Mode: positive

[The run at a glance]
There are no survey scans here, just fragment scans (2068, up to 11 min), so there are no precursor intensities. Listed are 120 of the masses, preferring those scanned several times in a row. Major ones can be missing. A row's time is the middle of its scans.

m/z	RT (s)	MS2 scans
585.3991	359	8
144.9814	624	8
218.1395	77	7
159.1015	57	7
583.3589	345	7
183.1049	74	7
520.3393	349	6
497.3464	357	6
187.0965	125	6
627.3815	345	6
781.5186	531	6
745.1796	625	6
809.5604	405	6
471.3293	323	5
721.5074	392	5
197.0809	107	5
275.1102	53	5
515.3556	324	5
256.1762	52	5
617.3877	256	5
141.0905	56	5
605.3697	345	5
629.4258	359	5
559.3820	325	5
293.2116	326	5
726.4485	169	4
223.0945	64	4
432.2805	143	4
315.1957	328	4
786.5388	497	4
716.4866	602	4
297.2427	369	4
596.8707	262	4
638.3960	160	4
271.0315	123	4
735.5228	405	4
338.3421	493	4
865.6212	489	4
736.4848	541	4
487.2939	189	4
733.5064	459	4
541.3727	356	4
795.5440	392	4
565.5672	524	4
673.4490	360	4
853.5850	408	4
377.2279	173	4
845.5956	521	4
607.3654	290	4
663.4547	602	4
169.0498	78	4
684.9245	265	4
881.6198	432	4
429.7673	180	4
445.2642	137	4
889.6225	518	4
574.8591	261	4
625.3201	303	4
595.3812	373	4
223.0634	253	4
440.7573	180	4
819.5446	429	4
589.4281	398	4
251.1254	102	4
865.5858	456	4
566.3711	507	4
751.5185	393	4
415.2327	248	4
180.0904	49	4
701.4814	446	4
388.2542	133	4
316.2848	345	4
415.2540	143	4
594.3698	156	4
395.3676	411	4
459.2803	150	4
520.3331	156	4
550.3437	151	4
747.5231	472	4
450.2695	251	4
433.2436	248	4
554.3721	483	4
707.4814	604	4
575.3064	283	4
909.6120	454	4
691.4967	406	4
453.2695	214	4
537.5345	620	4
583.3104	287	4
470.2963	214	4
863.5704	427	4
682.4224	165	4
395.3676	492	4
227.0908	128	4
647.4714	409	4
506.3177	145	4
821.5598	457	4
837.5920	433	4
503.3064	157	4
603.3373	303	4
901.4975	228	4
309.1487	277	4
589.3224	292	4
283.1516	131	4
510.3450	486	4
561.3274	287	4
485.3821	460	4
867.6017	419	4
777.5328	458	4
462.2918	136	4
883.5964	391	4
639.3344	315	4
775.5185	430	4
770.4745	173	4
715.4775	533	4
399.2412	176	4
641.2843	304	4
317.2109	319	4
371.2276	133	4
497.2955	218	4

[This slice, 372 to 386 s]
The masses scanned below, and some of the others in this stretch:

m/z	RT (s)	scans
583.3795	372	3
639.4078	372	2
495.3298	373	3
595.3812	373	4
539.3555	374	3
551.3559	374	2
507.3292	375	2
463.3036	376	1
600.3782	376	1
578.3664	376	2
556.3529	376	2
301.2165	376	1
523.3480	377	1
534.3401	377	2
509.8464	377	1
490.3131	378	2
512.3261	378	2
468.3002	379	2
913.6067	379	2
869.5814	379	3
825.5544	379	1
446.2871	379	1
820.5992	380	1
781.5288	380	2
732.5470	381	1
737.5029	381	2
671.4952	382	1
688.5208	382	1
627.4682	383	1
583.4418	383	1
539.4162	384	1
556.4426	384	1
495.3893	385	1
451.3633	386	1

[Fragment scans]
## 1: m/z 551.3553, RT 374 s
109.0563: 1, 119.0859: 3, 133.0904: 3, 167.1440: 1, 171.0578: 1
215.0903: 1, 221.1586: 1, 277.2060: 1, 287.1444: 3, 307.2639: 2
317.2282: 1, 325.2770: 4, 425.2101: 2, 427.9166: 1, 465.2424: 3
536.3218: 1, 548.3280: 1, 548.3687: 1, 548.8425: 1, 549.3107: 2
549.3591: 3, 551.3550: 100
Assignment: Best ion formula, uncertain: C29H52NaO8+. This ion alone may not settle the call.

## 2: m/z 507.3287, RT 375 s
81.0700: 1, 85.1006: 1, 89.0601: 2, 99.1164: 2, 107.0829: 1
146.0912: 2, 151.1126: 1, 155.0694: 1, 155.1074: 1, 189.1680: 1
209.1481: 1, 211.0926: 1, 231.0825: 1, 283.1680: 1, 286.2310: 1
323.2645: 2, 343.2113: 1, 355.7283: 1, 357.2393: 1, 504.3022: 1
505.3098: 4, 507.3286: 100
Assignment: Best ion formula, uncertain: C29H47O7+. A better scan would help confirm this.

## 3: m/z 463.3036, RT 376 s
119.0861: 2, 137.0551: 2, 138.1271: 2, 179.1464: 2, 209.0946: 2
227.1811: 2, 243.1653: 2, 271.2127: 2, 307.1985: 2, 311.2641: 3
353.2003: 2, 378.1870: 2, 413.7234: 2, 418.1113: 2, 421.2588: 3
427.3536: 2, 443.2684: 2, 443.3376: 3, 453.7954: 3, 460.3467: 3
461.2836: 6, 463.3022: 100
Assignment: The ion is C25H44NaO6+. This ion alone may not settle the call.

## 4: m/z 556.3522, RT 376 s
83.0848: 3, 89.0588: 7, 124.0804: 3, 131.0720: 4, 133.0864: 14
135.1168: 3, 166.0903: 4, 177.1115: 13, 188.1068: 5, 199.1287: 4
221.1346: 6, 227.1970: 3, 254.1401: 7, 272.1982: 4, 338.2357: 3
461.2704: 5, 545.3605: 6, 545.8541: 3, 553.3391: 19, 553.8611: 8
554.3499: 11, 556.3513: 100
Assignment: By mass alone: 135.1168 C10H15+, 89.0588 C4H9O2+, 83.0848 C6H11+. No formula scored well. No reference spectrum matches.

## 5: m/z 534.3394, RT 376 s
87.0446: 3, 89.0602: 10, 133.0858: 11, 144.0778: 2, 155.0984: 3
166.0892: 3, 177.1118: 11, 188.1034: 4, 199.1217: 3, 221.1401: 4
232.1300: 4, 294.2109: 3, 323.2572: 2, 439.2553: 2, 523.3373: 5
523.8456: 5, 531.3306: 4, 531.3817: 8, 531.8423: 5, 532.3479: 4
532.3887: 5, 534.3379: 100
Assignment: By mass alone: 89.0602 C4H9O2+, 87.0446 C4H7O2+. No formula scored well. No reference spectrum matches.

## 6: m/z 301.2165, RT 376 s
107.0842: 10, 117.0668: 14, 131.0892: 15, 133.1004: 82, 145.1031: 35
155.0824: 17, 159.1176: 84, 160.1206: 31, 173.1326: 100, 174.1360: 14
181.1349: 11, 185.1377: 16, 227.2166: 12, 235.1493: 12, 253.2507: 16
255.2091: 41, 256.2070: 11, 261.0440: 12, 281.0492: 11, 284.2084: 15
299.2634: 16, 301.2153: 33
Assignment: The ion is C20H29O2+.

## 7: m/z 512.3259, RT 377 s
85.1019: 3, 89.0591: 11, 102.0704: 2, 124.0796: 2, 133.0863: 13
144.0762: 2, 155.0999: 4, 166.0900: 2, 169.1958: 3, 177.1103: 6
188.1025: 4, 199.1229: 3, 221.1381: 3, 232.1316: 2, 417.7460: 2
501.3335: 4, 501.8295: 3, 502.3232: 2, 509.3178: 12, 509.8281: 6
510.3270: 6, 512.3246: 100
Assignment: By mass alone: 144.0762 C5H10N3O2+, 89.0591 C4H9O2+. No formula scored well. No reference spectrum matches.

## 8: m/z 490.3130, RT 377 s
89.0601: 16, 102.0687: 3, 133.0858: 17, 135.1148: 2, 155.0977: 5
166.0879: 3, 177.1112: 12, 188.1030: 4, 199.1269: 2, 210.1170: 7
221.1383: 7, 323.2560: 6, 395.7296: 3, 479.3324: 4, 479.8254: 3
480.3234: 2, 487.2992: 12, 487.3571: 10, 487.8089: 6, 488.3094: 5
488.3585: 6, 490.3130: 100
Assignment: By mass alone: 89.0601 C4H9O2+. No formula scored well. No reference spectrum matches.

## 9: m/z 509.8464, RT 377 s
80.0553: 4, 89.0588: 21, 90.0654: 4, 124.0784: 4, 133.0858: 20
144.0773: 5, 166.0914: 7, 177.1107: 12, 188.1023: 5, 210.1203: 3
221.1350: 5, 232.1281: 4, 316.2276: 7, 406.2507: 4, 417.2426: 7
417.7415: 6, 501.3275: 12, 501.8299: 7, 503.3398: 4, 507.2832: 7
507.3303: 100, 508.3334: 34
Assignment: By mass alone: 89.0588 C4H9O2+. No formula scored well. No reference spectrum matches.

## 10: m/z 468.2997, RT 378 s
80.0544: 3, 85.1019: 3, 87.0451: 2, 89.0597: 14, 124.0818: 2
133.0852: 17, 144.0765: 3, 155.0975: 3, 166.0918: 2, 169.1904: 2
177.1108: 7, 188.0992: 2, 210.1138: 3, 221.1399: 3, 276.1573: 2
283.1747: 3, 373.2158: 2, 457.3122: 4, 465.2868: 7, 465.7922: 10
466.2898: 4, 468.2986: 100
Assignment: By mass alone: 144.0765 C5H10N3O2+, 89.0597 C4H9O2+. No formula scored well. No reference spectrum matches.

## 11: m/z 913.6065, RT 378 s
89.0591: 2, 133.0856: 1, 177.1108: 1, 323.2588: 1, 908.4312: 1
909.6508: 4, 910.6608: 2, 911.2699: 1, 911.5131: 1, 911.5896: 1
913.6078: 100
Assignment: By mass alone: 89.0591 C4H9O2+. No formula scored well. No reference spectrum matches.

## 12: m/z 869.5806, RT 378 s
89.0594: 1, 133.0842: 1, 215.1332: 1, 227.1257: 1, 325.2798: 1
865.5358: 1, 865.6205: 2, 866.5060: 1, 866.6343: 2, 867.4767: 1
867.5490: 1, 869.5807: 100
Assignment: Best ion formula, uncertain: C42H86NaO16+. This ion alone may not settle the call.

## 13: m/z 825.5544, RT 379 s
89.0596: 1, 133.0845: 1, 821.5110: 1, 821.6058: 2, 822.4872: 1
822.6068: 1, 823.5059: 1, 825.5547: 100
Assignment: Best ion formula, uncertain: C40H82NaO15+. This ion alone may not settle the call.

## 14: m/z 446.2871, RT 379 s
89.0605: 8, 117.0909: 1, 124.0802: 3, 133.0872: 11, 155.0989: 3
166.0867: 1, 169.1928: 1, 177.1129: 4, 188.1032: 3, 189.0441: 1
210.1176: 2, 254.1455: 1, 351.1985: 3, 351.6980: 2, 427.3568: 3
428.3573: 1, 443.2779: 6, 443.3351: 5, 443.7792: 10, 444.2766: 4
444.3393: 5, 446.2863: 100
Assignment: By mass alone: 166.0867 C9H12NO2+, 117.0909 C6H13O2+. No formula scored well. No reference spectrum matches.

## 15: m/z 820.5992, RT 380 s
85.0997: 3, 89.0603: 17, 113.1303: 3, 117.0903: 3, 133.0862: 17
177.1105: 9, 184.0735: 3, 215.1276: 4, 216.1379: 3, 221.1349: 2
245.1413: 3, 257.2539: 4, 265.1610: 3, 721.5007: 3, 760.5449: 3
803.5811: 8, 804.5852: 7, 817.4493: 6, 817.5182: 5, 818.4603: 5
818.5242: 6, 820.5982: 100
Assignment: Likely formula C40H82O15 ([M+NH4]+, ion C40H86NO15+).

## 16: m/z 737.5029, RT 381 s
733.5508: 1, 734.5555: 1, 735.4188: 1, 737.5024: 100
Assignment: Best ion formula, uncertain: C36H74NaO13+. A better scan would help confirm this.

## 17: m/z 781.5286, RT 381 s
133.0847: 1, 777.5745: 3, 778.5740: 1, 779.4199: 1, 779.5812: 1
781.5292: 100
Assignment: Best ion formula, uncertain: C38H78NaO14+. This ion alone may not settle the call.

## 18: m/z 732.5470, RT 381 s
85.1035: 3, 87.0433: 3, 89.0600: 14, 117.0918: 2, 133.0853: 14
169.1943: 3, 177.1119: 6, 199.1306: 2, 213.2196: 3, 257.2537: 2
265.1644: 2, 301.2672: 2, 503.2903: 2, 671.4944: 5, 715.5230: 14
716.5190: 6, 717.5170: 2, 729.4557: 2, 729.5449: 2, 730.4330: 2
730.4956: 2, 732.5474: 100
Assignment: Best ion formula, uncertain: C36H78NO13+. A better scan would help confirm this.

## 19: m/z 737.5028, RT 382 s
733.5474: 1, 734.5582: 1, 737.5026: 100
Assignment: Best ion formula, uncertain: C36H74NaO13+. A better scan would help confirm this.

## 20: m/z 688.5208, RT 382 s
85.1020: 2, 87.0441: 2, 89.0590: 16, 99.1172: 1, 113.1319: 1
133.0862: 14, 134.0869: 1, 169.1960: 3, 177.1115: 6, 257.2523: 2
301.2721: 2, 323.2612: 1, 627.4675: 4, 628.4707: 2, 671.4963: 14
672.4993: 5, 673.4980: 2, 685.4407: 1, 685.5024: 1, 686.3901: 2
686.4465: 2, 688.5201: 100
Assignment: [M+NH4]+ of C34H70O12; a weak lead is CCCCCCCCCCCCOCCOCCOCCOCCOCCOCCOCCOCCOCCOCCOCCO or something close to it. A better scan would help confirm this. Estimated probability 0.51.
Peak assignments:
  m/z 688.5201 C34H74NO12+ precursor
  m/z 627.4675 C32H67O11+ (loss of C2H7NO)
  m/z 301.2721 C18H37O3+
  m/z 177.1115 C8H17O4+
  m/z 113.1319 C8H17+
  m/z 99.1172 C7H15+
  m/z 89.0590 C4H9O2+
  m/z 87.0441 C4H7O2+
Candidates for C34H70O12 [M+NH4]+, with the chance of each:
  CCCCCCCCCCCCOCCOCCOCCOCCOCCOCCOCCOCCOCCOCCOCCO: 0.34
  CCCCCCCCCOCCOCCOCCOCCOCCOCCOCCOCCOCCOCCOCCOCCC: 0.10
  other: 0.56

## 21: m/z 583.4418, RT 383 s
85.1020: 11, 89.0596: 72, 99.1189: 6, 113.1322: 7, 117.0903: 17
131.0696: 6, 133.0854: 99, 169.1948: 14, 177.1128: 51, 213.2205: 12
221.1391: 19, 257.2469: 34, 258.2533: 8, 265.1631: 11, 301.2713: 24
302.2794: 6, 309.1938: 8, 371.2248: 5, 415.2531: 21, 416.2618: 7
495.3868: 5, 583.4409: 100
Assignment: [M+H]+ of C30H62O10; a weak lead is Polidocanol, CCCCCCCCCCCCOCCOCCOCCOCCOCCOCCOCCOCCOCCO or something close to it. Estimated probability 0.58. Class: Organooxygen compounds.
Peak assignments:
  m/z 583.4409 C30H63O10+ precursor
  m/z 495.3868 C26H55O8+ (loss of C4H8O2)
  m/z 415.2531 C18H39O10+
  m/z 265.1631 C12H25O6+
  m/z 257.2469 C16H33O2+
  m/z 213.2205 C14H29O+
  m/z 177.1128 C8H17O4+
  m/z 169.1948 C12H25+
  m/z 131.0696 C6H11O3+
  m/z 117.0903 C6H13O2+
  m/z 113.1322 C8H17+
  m/z 89.0596 C4H9O2+
  m/z 85.1020 C6H13+

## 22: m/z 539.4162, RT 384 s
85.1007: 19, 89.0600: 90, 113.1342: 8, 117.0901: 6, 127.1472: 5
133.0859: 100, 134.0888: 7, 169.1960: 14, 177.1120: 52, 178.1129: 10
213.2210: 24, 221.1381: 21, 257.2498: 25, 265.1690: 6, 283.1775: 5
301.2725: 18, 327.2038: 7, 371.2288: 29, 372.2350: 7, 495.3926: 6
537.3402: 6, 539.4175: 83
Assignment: [M+H]+ of C28H58O9; a weak lead is Octaethylene glycol monododecyl ether, CCCCCCCCCCCCOCCOCCOCCOCCOCCOCCOCCOCCO or something close to it. Estimated probability 0.51. Class: Organooxygen compounds.
Peak assignments:
  m/z 539.4175 C28H59O9+ precursor
  m/z 301.2725 C18H37O3+
  m/z 221.1381 C10H21O5+
  m/z 213.2210 C14H29O+
  m/z 177.1120 C8H17O4+
  m/z 127.1472 C9H19+
  m/z 117.0901 C6H13O2+
  m/z 89.0600 C4H9O2+
  m/z 85.1007 C6H13+

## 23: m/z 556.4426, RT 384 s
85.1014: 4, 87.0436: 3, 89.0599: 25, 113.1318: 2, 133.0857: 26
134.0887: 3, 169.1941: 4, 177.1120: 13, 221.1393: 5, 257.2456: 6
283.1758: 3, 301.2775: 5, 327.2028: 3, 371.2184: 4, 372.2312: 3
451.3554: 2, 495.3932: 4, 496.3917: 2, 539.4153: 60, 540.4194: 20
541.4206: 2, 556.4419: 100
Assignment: Comes out with scan 22, and together they fit one molecule, C28H58O9, as [M+H]+ there and [M+NH4]+ here. [M+NH4]+ of C28H58O9; a weak lead is Octaethylene glycol monododecyl ether, CCCCCCCCCCCCOCCOCCOCCOCCOCCOCCOCCOCCO or something close to it. Estimated probability 0.62.
Peak assignments:
  m/z 556.4419 C28H62NO9+ precursor
  m/z 539.4153 C28H59O9+ (loss of NH3)
  m/z 283.1758 C12H27O7+
  m/z 177.1120 C8H17O4+
  m/z 169.1941 C12H25+
  m/z 89.0599 C4H9O2+
  m/z 87.0436 C4H7O2+
  m/z 85.1014 C6H13+

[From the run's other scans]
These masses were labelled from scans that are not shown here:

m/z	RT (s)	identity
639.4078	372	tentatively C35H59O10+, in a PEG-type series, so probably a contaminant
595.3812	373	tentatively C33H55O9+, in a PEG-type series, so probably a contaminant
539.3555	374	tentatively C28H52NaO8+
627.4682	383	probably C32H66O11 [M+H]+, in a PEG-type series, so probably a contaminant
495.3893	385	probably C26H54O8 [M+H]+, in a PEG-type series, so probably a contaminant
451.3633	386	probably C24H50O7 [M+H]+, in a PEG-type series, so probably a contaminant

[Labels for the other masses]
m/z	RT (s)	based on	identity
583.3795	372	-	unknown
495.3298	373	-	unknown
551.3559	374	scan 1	tentatively C29H52NaO8+, in a PEG-type series, so probably a contaminant
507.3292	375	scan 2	tentatively C29H47O7+, in a PEG-type series, so probably a contaminant
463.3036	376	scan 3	probably C25H44NaO6+, in a PEG-type series, so probably a contaminant
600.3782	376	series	likely a PEG-type polymer or detergent, in a series with steps of C2H4O
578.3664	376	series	likely a PEG-type polymer or detergent, in a series with steps of C2H4O
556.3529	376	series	likely a PEG-type polymer or detergent, in a series with steps of C2H4O
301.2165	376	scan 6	probably C20H29O2+
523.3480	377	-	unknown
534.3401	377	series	likely a PEG-type polymer or detergent, in a series with steps of C2H4O
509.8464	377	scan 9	unknown
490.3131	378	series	likely a PEG-type polymer or detergent, in a series with steps of C2H4O
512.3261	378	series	likely a PEG-type polymer or detergent, in a series with steps of C2H4O
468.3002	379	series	likely a PEG-type polymer or detergent, in a series with steps of C2H4O
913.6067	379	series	likely a PEG-type polymer or detergent, in a series with steps of C2H4O
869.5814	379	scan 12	tentatively C42H86NaO16+, in a PEG-type series, so probably a contaminant
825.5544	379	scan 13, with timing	probably [M+Na]+ of the molecule that gives 820.5992 (C40H82O15)
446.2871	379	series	likely a PEG-type polymer or detergent, in a series with steps of C2H4O
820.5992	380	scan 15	probably C40H82O15 [M+NH4]+
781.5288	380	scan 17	tentatively C38H78NaO14+, in a PEG-type series, so probably a contaminant
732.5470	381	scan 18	tentatively C36H78NO13+
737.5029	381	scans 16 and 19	tentatively C36H74NaO13+, in a PEG-type series, so probably a contaminant
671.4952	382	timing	probably [M+H]+ of the molecule that gives 688.5208 (C34H70O12), usually a lab contaminant
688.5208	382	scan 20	tentatively CCCCCCCCCCCCOCCOCCOCCOCCOCCOCCOCCOCCOCCOCCOCCO or an isomer, C34H70O12 [M+NH4]+, usually a lab contaminant
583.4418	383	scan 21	tentatively Polidocanol or an isomer, C30H62O10 [M+H]+, usually a lab contaminant
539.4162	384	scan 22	tentatively Octaethylene glycol monododecyl ether or an isomer, C28H58O9 [M+H]+, usually a lab contaminant
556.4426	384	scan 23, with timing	probably [M+NH4]+ of the molecule that gives 539.4162 (tentatively Octaethylene glycol monododecyl ether or an isomer), usually a lab contaminant

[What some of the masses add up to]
- At 380 s, 2 masses probably come from one molecule, C40H82O15: 820.5992 [M+NH4]+ and 825.5544 [M+Na]+.
- At 382 s, 2 masses probably come from one molecule, tentatively CCCCCCCCCCCCOCCOCCOCCOCCOCCOCCOCCOCCOCCOCCOCCO or an isomer (C34H70O12), usually a lab contaminant: 688.5208 [M+NH4]+ and 671.4952 [M+H]+.
- At 384 s, 2 masses probably come from one molecule, tentatively Octaethylene glycol monododecyl ether or an isomer (C28H58O9), usually a lab contaminant: 539.4162 [M+H]+ and 556.4426 [M+NH4]+.